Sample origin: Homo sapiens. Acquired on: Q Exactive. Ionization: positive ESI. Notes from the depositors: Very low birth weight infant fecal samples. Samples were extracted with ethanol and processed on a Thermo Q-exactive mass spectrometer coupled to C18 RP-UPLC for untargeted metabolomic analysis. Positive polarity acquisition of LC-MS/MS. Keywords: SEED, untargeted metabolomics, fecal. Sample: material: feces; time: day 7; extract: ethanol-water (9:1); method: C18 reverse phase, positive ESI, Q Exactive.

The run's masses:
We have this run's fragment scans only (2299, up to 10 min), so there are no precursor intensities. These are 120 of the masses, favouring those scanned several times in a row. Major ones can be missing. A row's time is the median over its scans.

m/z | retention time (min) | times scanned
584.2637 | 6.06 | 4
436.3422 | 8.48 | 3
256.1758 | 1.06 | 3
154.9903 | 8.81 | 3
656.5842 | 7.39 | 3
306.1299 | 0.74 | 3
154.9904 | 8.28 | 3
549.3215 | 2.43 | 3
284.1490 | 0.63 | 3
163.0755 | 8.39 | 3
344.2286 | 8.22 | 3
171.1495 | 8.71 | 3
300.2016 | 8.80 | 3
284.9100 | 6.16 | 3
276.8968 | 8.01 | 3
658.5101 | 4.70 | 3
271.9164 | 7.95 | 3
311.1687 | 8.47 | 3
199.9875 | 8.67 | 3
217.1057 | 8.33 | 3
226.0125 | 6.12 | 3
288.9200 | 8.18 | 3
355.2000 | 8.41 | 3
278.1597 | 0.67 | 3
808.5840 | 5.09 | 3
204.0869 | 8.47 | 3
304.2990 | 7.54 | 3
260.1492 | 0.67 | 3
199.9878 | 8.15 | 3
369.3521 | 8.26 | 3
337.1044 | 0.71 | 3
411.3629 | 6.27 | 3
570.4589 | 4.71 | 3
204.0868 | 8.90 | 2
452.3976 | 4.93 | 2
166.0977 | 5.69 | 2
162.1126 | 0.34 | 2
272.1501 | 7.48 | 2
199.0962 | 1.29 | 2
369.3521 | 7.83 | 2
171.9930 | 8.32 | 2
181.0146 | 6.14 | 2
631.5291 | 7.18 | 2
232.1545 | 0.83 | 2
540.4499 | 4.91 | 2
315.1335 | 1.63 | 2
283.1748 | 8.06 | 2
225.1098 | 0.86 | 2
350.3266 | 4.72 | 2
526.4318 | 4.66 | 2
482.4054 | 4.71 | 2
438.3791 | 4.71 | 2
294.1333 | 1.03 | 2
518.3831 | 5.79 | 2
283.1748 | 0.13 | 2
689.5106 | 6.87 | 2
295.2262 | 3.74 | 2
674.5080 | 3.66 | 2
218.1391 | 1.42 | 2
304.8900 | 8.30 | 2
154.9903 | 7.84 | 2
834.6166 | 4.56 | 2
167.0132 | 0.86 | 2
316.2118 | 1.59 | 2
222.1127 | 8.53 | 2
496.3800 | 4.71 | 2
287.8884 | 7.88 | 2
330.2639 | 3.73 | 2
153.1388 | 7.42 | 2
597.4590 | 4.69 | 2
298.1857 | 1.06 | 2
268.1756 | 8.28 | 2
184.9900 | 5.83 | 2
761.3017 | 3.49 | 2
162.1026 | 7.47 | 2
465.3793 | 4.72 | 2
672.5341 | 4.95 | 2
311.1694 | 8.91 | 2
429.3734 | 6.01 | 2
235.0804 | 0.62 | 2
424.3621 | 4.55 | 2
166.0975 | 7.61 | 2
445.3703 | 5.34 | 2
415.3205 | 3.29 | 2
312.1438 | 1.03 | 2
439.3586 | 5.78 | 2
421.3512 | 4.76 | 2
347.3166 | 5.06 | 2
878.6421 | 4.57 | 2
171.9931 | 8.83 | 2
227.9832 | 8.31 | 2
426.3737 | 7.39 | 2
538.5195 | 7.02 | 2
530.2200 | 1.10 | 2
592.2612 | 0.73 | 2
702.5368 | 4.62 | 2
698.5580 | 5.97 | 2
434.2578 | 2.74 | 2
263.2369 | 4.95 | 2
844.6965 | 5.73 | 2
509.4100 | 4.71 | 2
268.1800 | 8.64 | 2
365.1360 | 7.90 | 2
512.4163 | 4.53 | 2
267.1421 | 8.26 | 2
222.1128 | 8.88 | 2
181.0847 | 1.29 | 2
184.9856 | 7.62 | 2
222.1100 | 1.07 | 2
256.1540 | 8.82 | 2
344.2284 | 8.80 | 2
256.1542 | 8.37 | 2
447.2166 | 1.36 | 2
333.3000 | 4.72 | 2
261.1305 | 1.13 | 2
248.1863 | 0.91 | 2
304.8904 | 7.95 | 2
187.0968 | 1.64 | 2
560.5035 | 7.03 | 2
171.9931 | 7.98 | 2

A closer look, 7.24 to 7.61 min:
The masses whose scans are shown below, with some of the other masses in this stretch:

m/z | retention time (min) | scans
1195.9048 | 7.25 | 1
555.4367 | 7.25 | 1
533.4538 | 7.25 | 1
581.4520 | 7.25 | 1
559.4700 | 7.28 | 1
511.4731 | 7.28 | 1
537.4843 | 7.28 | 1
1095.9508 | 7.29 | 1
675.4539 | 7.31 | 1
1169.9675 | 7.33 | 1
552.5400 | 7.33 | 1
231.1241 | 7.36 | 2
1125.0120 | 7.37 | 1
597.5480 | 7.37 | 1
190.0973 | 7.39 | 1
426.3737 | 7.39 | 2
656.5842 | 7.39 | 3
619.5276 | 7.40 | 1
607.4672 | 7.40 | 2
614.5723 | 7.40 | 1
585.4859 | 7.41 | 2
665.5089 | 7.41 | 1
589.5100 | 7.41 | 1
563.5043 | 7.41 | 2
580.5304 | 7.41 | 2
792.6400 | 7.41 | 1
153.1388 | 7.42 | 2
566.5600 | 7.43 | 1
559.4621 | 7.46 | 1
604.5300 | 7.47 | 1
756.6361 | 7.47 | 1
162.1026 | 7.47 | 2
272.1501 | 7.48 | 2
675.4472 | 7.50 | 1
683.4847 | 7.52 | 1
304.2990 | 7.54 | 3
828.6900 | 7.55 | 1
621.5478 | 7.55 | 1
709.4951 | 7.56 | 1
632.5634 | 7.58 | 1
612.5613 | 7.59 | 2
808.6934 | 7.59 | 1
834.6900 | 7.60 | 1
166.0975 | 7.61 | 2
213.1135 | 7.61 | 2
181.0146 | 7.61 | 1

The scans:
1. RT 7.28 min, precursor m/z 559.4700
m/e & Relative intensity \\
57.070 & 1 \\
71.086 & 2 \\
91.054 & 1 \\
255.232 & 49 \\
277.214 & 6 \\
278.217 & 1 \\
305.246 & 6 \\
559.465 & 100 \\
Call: Ranked ion formulas (unconfirmed): C31H63N2O6+, score 0.21; C34H64NaO4+, score 0.11. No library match.

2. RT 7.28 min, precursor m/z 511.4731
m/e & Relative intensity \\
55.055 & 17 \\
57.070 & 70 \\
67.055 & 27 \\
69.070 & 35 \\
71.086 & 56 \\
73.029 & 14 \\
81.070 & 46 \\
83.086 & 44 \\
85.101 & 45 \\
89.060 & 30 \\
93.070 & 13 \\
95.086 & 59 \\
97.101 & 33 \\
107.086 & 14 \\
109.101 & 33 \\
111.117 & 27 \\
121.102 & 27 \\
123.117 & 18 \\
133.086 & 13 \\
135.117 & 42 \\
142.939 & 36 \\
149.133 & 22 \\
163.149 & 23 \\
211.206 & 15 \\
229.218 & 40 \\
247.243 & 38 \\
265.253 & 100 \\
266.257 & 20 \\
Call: Low-mass fragments fit 163.149 C12H19+, 149.133 C11H17+, 135.117 C10H15+, 133.086 C6H13O3+, 123.117 C9H15+, 121.102 C9H13+, 111.117 C8H15+, 109.101 C8H13+, 107.086 C8H11+, 97.101 C7H13+, 95.086 C7H11+, 93.070 C7H9+, 89.060 C4H9O2+, 85.101 C6H13+, 83.086 C6H11+, 81.070 C6H9+, 73.029 C3H5O2+, 71.086 C5H11+, 69.070 C5H9+, 67.055 C5H7+, 57.070 C4H9+, 55.055 C4H7+. Commonly read as 89.060 (polyethylene glycol unit), though other structures fit. No confident formula. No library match.

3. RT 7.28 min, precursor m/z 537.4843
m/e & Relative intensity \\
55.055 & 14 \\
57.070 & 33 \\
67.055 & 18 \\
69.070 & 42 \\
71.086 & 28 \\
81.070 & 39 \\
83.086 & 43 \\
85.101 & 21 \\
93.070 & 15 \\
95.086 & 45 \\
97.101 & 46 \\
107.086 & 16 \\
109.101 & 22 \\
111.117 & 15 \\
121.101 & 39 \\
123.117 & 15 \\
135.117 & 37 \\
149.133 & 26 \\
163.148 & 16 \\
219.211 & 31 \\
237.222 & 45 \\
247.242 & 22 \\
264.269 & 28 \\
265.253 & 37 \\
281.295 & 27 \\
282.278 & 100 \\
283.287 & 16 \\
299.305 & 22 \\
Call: Ion formula C34H65O4+; adduct and structure open. Likely class: Fatty Acyls.
Assigned peaks:
  55.055 C4H7+
  57.070 C4H9+
  67.055 C5H7+
  69.070 C5H9+
  71.086 C5H11+
  81.070 C6H9+
  83.086 C6H11+
  85.101 C6H13+
  93.070 C7H9+
  95.086 C7H11+
  97.101 C7H13+
  107.086 C8H11+
  109.101 C8H13+
  111.117 C8H15+
  121.101 C9H13+
  123.117 C9H15+
  135.117 C10H15+
  149.133 C11H17+
  163.148 C12H19+
  219.211 C16H27+
  237.222 C16H29O+
  247.242 C18H31+
  265.253 C18H33O+

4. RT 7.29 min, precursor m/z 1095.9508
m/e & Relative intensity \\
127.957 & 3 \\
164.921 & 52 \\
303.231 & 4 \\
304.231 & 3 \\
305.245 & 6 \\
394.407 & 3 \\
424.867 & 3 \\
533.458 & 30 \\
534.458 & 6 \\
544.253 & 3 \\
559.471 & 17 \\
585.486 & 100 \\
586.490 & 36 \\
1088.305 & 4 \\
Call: Ion formula C68H128NaO8+; adduct and structure open. Another ion of the same compound would help confirm this. Some main peaks are unassigned, so the spectrum may be mixed.

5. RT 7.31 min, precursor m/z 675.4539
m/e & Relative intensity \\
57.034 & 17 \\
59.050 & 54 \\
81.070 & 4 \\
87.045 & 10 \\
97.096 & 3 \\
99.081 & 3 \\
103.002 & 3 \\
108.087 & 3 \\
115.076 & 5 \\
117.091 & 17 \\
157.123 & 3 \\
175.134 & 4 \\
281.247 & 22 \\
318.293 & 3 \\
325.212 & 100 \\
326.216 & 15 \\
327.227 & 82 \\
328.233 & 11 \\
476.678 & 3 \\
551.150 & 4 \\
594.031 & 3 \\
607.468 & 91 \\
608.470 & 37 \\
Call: Low-mass fragments fit 117.091 C6H13O2+, 115.076 C6H11O2+, 87.045 C4H7O2+, 59.050 C3H7O+, 57.034 C3H5O+. No confident formula. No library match.

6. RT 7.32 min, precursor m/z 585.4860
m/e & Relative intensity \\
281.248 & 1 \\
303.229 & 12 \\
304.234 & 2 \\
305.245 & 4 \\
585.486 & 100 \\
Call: Ion formula C36H66NaO4+; adduct and structure open.
Assigned peaks:
  281.248 C18H33O2+
  303.229 C18H32NaO2+
  305.245 C18H34NaO2+
  585.486 C36H66NaO4+ precursor

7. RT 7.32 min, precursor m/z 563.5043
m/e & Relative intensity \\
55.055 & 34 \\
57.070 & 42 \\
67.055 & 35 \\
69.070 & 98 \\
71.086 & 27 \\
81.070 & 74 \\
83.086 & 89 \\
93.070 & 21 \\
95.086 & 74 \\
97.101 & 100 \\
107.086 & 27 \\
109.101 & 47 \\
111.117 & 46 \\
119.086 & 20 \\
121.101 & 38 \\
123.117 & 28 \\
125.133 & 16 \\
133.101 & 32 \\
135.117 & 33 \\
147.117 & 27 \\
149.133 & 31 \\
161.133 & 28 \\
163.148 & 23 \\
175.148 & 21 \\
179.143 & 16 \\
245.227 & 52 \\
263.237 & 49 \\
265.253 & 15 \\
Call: Ion formula C36H67O4+; adduct and structure open.
Assigned peaks:
  55.055 C4H7+
  57.070 C4H9+
  67.055 C5H7+
  69.070 C5H9+
  71.086 C5H11+
  81.070 C6H9+
  83.086 C6H11+
  93.070 C7H9+
  95.086 C7H11+
  97.101 C7H13+
  107.086 C8H11+
  109.101 C8H13+
  111.117 C8H15+
  119.086 C9H11+
  121.101 C9H13+
  123.117 C9H15+
  125.133 C9H17+
  133.101 C10H13+
  135.117 C10H15+
  147.117 C11H15+
  149.133 C11H17+
  161.133 C12H17+
  163.148 C12H19+
  175.148 C13H19+
  179.143 C12H19O+
  245.227 C18H29+
  263.237 C18H31O+
  265.253 C18H33O+

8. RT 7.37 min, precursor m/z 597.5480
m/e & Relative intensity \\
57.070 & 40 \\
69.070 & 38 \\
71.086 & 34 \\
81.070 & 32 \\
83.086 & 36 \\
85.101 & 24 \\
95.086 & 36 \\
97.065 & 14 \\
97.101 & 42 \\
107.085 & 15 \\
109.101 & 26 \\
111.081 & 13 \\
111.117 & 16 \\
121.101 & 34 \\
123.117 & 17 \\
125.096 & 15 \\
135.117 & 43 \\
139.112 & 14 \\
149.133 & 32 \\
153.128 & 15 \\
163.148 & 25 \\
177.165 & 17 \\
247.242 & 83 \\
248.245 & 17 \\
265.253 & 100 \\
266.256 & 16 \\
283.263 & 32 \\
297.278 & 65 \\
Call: C37H73O5+; most likely C37H72O5 as [M+H]+. No structure assigned. Likely class: Fatty Acyls.
Assigned peaks:
  57.070 C4H9+
  69.070 C5H9+
  71.086 C5H11+
  81.070 C6H9+
  83.086 C6H11+
  85.101 C6H13+
  95.086 C7H11+
  97.065 C6H9O+
  97.101 C7H13+
  107.085 C8H11+
  109.101 C8H13+
  111.081 C7H11O+
  111.117 C8H15+
  121.101 C9H13+
  123.117 C9H15+
  125.096 C8H13O+
  135.117 C10H15+
  139.112 C9H15O+
  149.133 C11H17+
  153.128 C10H17O+
  163.148 C12H19+
  177.165 C13H21+
  247.242 C18H31+
  265.253 C18H33O+
  283.263 C18H35O2+
  297.278 C19H37O2+
Structure candidates for C37H72O5 [M+H]+, most likely first:
  (18-methoxy-18-oxooctadecan-7-yl) 12-hydroxyoctadecanoate, CCCCCCC(O)CCCCCCCCCCC(=O)OC(CCCCCC)CCCCCCCCCCC(=O)OC, p=0.26
  something else, p=0.74

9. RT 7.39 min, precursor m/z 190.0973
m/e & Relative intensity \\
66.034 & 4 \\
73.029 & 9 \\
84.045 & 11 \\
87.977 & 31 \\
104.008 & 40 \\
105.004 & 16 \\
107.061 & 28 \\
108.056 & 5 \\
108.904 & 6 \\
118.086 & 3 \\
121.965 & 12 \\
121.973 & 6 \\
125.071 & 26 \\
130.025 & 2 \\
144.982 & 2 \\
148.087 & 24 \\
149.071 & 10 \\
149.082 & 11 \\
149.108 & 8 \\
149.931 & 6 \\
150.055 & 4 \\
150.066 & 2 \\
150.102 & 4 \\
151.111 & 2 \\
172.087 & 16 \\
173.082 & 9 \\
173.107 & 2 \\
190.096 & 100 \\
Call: Mass differences fit H2O to 172.087, C2H2O to 148.087. Low-mass fragments fit 150.102 C8H12N3+, 107.061 C6H7N2+, 84.045 C4H6NO+, 66.034 C4H4N+. Commonly read as 84.045 (glutamate or glutamine fragment), though other structures fit. No confident formula. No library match.

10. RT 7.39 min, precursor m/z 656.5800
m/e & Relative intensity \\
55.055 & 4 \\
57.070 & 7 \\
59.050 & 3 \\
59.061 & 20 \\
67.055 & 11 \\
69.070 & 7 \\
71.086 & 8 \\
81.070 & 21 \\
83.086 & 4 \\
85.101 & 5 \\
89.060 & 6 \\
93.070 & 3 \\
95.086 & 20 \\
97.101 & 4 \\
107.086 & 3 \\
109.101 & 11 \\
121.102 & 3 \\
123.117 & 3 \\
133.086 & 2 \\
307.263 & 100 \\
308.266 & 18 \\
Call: Low-mass fragments fit 109.101 C8H13+, 95.086 C7H11+, 89.060 C4H9O2+, 81.070 C6H9+, 71.086 C5H11+, 69.070 C5H9+, 67.055 C5H7+, 59.061 C2H7N2+, 57.070 C4H9+. Ranked ion formulas (unconfirmed): C39H78NO6+, score 0.32. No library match.

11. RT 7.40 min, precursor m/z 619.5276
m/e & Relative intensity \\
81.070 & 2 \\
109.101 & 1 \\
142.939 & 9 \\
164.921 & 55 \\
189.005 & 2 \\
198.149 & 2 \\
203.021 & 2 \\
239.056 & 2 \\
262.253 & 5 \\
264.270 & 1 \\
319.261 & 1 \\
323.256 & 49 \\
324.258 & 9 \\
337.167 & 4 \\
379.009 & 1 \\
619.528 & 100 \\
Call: Appears at about the same time as scan 8, and together they fit one molecule, C37H72O5, as [M+H]+ there and [M+Na]+ here. So this ion is probably C37H72NaO5+.

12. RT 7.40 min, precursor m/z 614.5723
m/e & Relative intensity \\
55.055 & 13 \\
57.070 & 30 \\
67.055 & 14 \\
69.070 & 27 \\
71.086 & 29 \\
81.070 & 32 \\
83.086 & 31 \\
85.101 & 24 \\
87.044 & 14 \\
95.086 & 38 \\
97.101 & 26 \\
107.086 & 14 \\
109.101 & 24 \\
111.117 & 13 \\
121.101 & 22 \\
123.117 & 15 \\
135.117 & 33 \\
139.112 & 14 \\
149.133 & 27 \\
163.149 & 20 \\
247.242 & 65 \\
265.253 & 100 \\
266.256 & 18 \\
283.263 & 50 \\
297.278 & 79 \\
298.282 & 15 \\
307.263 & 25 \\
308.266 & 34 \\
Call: Elutes with scan 8, and together they fit one molecule, C37H72O5, as [M+H]+ there and [M+NH4]+ here. [M+NH4]+ of C37H72O5; a weak lead is (18-methoxy-18-oxooctadecan-7-yl) 12-hydroxyoctadecanoate, CCCCCCC(O)CCCCCCCCCCC(=O)OC(CCCCCC)CCCCCCCCCCC(=O)OC or something close to it. Likely class: Fatty Acyls.
Assigned peaks:
  55.055 C4H7+
  57.070 C4H9+
  67.055 C5H7+
  69.070 C5H9+
  71.086 C5H11+
  81.070 C6H9+
  83.086 C6H11+
  85.101 C6H13+
  87.044 C4H7O2+
  95.086 C7H11+
  97.101 C7H13+
  107.086 C8H11+
  109.101 C8H13+
  111.117 C8H15+
  121.101 C9H13+
  123.117 C9H15+
  135.117 C10H15+
  139.112 C9H15O+
  149.133 C11H17+
  163.149 C12H19+
  247.242 C18H31+
  265.253 C18H33O+
  283.263 C18H35O2+
  297.278 C19H37O2+
  307.263 C20H35O2+
Structure candidates for C37H72O5 [M+NH4]+, most likely first:
  (18-methoxy-18-oxooctadecan-7-yl) 12-hydroxyoctadecanoate, CCCCCCC(O)CCCCCCCCCCC(=O)OC(CCCCCC)CCCCCCCCCCC(=O)OC, p=0.20
  something else, p=0.80

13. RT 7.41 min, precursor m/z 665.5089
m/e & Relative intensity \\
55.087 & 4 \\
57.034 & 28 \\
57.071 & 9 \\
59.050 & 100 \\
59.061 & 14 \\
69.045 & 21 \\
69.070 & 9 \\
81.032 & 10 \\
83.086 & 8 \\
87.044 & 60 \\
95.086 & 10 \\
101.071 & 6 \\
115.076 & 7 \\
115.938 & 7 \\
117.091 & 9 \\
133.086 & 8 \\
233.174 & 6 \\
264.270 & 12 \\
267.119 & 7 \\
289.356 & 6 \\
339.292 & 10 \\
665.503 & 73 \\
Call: Low-mass fragments fit 115.076 C6H11O2+, 101.071 C4H9N2O+, 95.086 C7H11+, 87.044 C4H7O2+, 83.086 C6H11+, 69.070 C5H9+, 69.045 C3H5N2+, 59.061 C2H7N2+, 59.050 C3H7O+, 57.071 C4H9+, 57.034 C3H5O+. Ranked ion formulas (unconfirmed): C38H69N2O7+, score 0.28. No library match.

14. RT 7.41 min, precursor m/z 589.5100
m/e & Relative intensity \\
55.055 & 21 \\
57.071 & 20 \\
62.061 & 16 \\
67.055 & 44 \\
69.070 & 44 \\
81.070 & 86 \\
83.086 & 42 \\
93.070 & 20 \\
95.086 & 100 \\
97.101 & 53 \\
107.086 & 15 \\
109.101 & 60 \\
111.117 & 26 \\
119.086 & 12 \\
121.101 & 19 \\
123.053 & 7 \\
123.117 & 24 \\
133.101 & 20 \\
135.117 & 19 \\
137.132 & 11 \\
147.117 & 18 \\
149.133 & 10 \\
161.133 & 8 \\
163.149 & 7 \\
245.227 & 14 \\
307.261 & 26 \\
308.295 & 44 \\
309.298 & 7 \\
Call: Ranked ion formulas (unconfirmed): C40H65N2O+, score 0.65. If right, neutral C40H64N2O, [M+H]+. Assuming C40H65N2O+: assigned ions: 308.295 C20H38NO+, 245.227 C18H29+, 163.149 C12H19+, 161.133 C12H17+, 149.133 C11H17+, 147.117 C11H15+, 137.132 C10H17+, 135.117 C10H15+, 133.101 C10H13+, 123.117 C9H15+, 121.101 C9H13+, 119.086 C9H11+, 111.117 C8H15+, 109.101 C8H13+, 107.086 C8H11+, 97.101 C7H13+, 95.086 C7H11+, 93.070 C7H9+, 83.086 C6H11+, 81.070 C6H9+, 69.070 C5H9+, 67.055 C5H7+, 62.061 C2H8NO+, 57.071 C4H9+, 55.055 C4H7+. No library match.

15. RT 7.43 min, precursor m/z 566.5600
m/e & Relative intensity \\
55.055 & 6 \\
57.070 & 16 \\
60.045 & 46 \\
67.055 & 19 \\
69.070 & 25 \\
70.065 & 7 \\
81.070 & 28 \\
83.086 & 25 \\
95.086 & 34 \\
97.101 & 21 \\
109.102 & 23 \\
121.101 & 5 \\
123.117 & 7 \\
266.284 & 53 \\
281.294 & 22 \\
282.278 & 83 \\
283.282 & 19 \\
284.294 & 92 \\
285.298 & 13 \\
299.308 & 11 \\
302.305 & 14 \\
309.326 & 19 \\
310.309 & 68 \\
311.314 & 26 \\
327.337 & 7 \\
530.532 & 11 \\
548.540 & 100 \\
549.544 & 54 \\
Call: Low-mass fragments fit 123.117 C9H15+, 121.101 C9H13+, 109.102 C8H13+, 97.101 C7H13+, 95.086 C7H11+, 83.086 C6H11+, 81.070 C6H9+, 70.065 C4H8N+, 69.070 C5H9+, 67.055 C5H7+, 60.045 C2H6NO+, 57.070 C4H9+, 55.055 C4H7+. No confident formula. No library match.

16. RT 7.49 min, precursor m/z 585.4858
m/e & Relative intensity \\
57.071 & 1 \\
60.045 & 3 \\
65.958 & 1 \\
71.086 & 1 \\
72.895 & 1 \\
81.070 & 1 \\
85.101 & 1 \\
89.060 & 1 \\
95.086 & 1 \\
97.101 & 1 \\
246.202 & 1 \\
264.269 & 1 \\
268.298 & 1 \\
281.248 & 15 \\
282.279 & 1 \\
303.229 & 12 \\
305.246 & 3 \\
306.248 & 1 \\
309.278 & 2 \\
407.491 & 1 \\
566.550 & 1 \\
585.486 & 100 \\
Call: Best ion formula, uncertain: C36H66NaO4+.
Assigned peaks:
  57.071 C4H9+
  71.086 C5H11+
  81.070 C6H9+
  85.101 C6H13+
  95.086 C7H11+
  97.101 C7H13+
  281.248 C18H33O2+
  303.229 C18H32NaO2+
  585.486 C36H66NaO4+ precursor

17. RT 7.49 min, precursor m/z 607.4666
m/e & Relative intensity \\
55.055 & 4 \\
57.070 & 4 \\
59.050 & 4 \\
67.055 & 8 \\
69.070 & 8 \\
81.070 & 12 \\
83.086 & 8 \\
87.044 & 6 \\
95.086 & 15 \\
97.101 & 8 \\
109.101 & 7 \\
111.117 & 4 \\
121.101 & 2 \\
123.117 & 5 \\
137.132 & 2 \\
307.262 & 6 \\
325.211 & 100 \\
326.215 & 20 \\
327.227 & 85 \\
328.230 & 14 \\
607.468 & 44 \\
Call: Low-mass fragments fit 109.101 C8H13+, 97.101 C7H13+, 95.086 C7H11+, 87.044 C4H7O2+, 83.086 C6H11+, 81.070 C6H9+, 69.070 C5H9+, 67.055 C5H7+. No confident formula. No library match.

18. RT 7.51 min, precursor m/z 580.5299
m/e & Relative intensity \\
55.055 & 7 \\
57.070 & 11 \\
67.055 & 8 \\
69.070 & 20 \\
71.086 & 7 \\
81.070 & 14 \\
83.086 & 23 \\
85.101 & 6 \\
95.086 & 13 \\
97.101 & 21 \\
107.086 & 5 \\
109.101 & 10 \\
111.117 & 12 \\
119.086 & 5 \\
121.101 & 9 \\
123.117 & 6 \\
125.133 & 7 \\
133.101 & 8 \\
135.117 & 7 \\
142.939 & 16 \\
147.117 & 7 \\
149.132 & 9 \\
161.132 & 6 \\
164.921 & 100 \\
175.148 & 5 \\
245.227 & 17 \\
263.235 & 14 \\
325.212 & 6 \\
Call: Ion formula C36H70NO4+; adduct and structure open. Another ion of the same compound would help confirm this.
Assigned peaks:
  55.055 C4H7+
  57.070 C4H9+
  67.055 C5H7+
  69.070 C5H9+
  71.086 C5H11+
  81.070 C6H9+
  83.086 C6H11+
  85.101 C6H13+
  95.086 C7H11+
  97.101 C7H13+
  107.086 C8H11+
  109.101 C8H13+
  111.117 C8H15+
  119.086 C9H11+
  121.101 C9H13+
  123.117 C9H15+
  125.133 C9H17+
  133.101 C10H13+
  135.117 C10H15+
  147.117 C11H15+
  149.132 C11H17+
  161.132 C12H17+
  175.148 C13H19+
  245.227 C18H29+

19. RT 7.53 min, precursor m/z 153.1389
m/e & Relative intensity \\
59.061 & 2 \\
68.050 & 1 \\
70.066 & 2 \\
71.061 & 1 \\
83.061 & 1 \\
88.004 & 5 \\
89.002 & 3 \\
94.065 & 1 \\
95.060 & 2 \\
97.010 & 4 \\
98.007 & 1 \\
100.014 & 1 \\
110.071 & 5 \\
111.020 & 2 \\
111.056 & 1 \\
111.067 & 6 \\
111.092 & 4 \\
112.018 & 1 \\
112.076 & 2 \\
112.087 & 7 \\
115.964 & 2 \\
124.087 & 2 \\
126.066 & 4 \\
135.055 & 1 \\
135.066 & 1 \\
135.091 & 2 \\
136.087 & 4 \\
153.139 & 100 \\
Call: Best ion formula, uncertain: C9H17N2+. This scan alone may not settle the call.

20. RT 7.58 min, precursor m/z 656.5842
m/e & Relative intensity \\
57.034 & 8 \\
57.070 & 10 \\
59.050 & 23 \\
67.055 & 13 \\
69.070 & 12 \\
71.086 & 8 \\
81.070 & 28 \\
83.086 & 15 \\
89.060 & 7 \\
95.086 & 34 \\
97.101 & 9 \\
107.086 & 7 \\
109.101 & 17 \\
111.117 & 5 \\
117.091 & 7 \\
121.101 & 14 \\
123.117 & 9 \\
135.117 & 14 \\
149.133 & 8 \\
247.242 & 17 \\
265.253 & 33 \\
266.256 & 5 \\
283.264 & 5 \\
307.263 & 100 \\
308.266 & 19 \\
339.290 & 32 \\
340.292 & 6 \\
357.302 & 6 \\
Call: Ranked ion formulas (unconfirmed): C39H78NO6+, score 0.83. If right, neutral C39H74O6, [M+NH4]+. Assuming C39H78NO6+: assigned product ions: 357.302 C21H41O4+, 339.290 C21H39O3+, 307.263 C20H35O2+, 283.264 C18H35O2+, 265.253 C18H33O+, 247.242 C18H31+, 149.133 C11H17+, 135.117 C10H15+, 123.117 C9H15+, 121.101 C9H13+, 117.091 C6H13O2+, 111.117 C8H15+, 109.101 C8H13+, 107.086 C8H11+, 97.101 C7H13+, 95.086 C7H11+, 83.086 C6H11+, 81.070 C6H9+, 71.086 C5H11+, 69.070 C5H9+, 67.055 C5H7+, 59.050 C3H7O+, 57.070 C4H9+, 57.034 C3H5O+. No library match.

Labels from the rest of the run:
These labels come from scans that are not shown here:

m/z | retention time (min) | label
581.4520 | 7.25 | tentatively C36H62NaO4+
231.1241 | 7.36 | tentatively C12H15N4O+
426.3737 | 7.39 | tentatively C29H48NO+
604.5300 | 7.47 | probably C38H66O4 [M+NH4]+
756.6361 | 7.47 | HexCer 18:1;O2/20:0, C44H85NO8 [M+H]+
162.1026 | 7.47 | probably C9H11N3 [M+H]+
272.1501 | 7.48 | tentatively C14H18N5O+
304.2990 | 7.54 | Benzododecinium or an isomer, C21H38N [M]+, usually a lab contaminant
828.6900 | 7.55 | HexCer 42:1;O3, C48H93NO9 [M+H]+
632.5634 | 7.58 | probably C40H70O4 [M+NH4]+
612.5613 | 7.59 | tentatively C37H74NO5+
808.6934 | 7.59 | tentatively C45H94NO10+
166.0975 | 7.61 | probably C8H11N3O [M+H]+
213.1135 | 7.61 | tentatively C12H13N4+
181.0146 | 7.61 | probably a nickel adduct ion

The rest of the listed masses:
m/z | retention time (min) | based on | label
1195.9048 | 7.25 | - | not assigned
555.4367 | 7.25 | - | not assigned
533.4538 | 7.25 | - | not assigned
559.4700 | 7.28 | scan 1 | not assigned
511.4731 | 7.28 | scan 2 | not assigned
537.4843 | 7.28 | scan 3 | C34H65O4+
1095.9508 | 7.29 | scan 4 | probably C68H128NaO8+ (the spectrum may be mixed)
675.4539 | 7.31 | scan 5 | not assigned
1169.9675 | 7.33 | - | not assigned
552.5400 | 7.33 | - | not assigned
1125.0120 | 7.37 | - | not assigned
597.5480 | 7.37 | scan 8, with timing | probably [M+H]+ of the molecule that gives 614.5723 (C37H72O5)
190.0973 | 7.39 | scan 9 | not assigned
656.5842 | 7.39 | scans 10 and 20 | not assigned
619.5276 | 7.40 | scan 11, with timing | probably [M+Na]+ of the molecule that gives 614.5723 (C37H72O5)
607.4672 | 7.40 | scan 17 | not assigned
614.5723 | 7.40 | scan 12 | tentatively (18-methoxy-18-oxooctadecan-7-yl) 12-hydroxyoctadecanoate or an isomer, C37H72O5 [M+NH4]+
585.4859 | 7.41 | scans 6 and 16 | C36H66NaO4+
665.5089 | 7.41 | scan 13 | not assigned
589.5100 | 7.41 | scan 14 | not assigned
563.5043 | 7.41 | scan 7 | C36H67O4+
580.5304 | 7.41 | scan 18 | probably C36H70NO4+
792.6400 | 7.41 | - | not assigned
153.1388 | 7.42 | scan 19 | tentatively C9H17N2+
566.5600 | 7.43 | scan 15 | not assigned
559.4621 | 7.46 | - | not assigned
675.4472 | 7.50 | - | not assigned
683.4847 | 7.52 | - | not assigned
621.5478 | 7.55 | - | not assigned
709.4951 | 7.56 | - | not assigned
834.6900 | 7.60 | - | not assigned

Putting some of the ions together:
- At 7.40 min, 3 masses probably come from one molecule, tentatively (18-methoxy-18-oxooctadecan-7-yl) 12-hydroxyoctadecanoate or an isomer (C37H72O5): 614.5723 [M+NH4]+, 597.5480 [M+H]+ and 619.5276 [M+Na]+.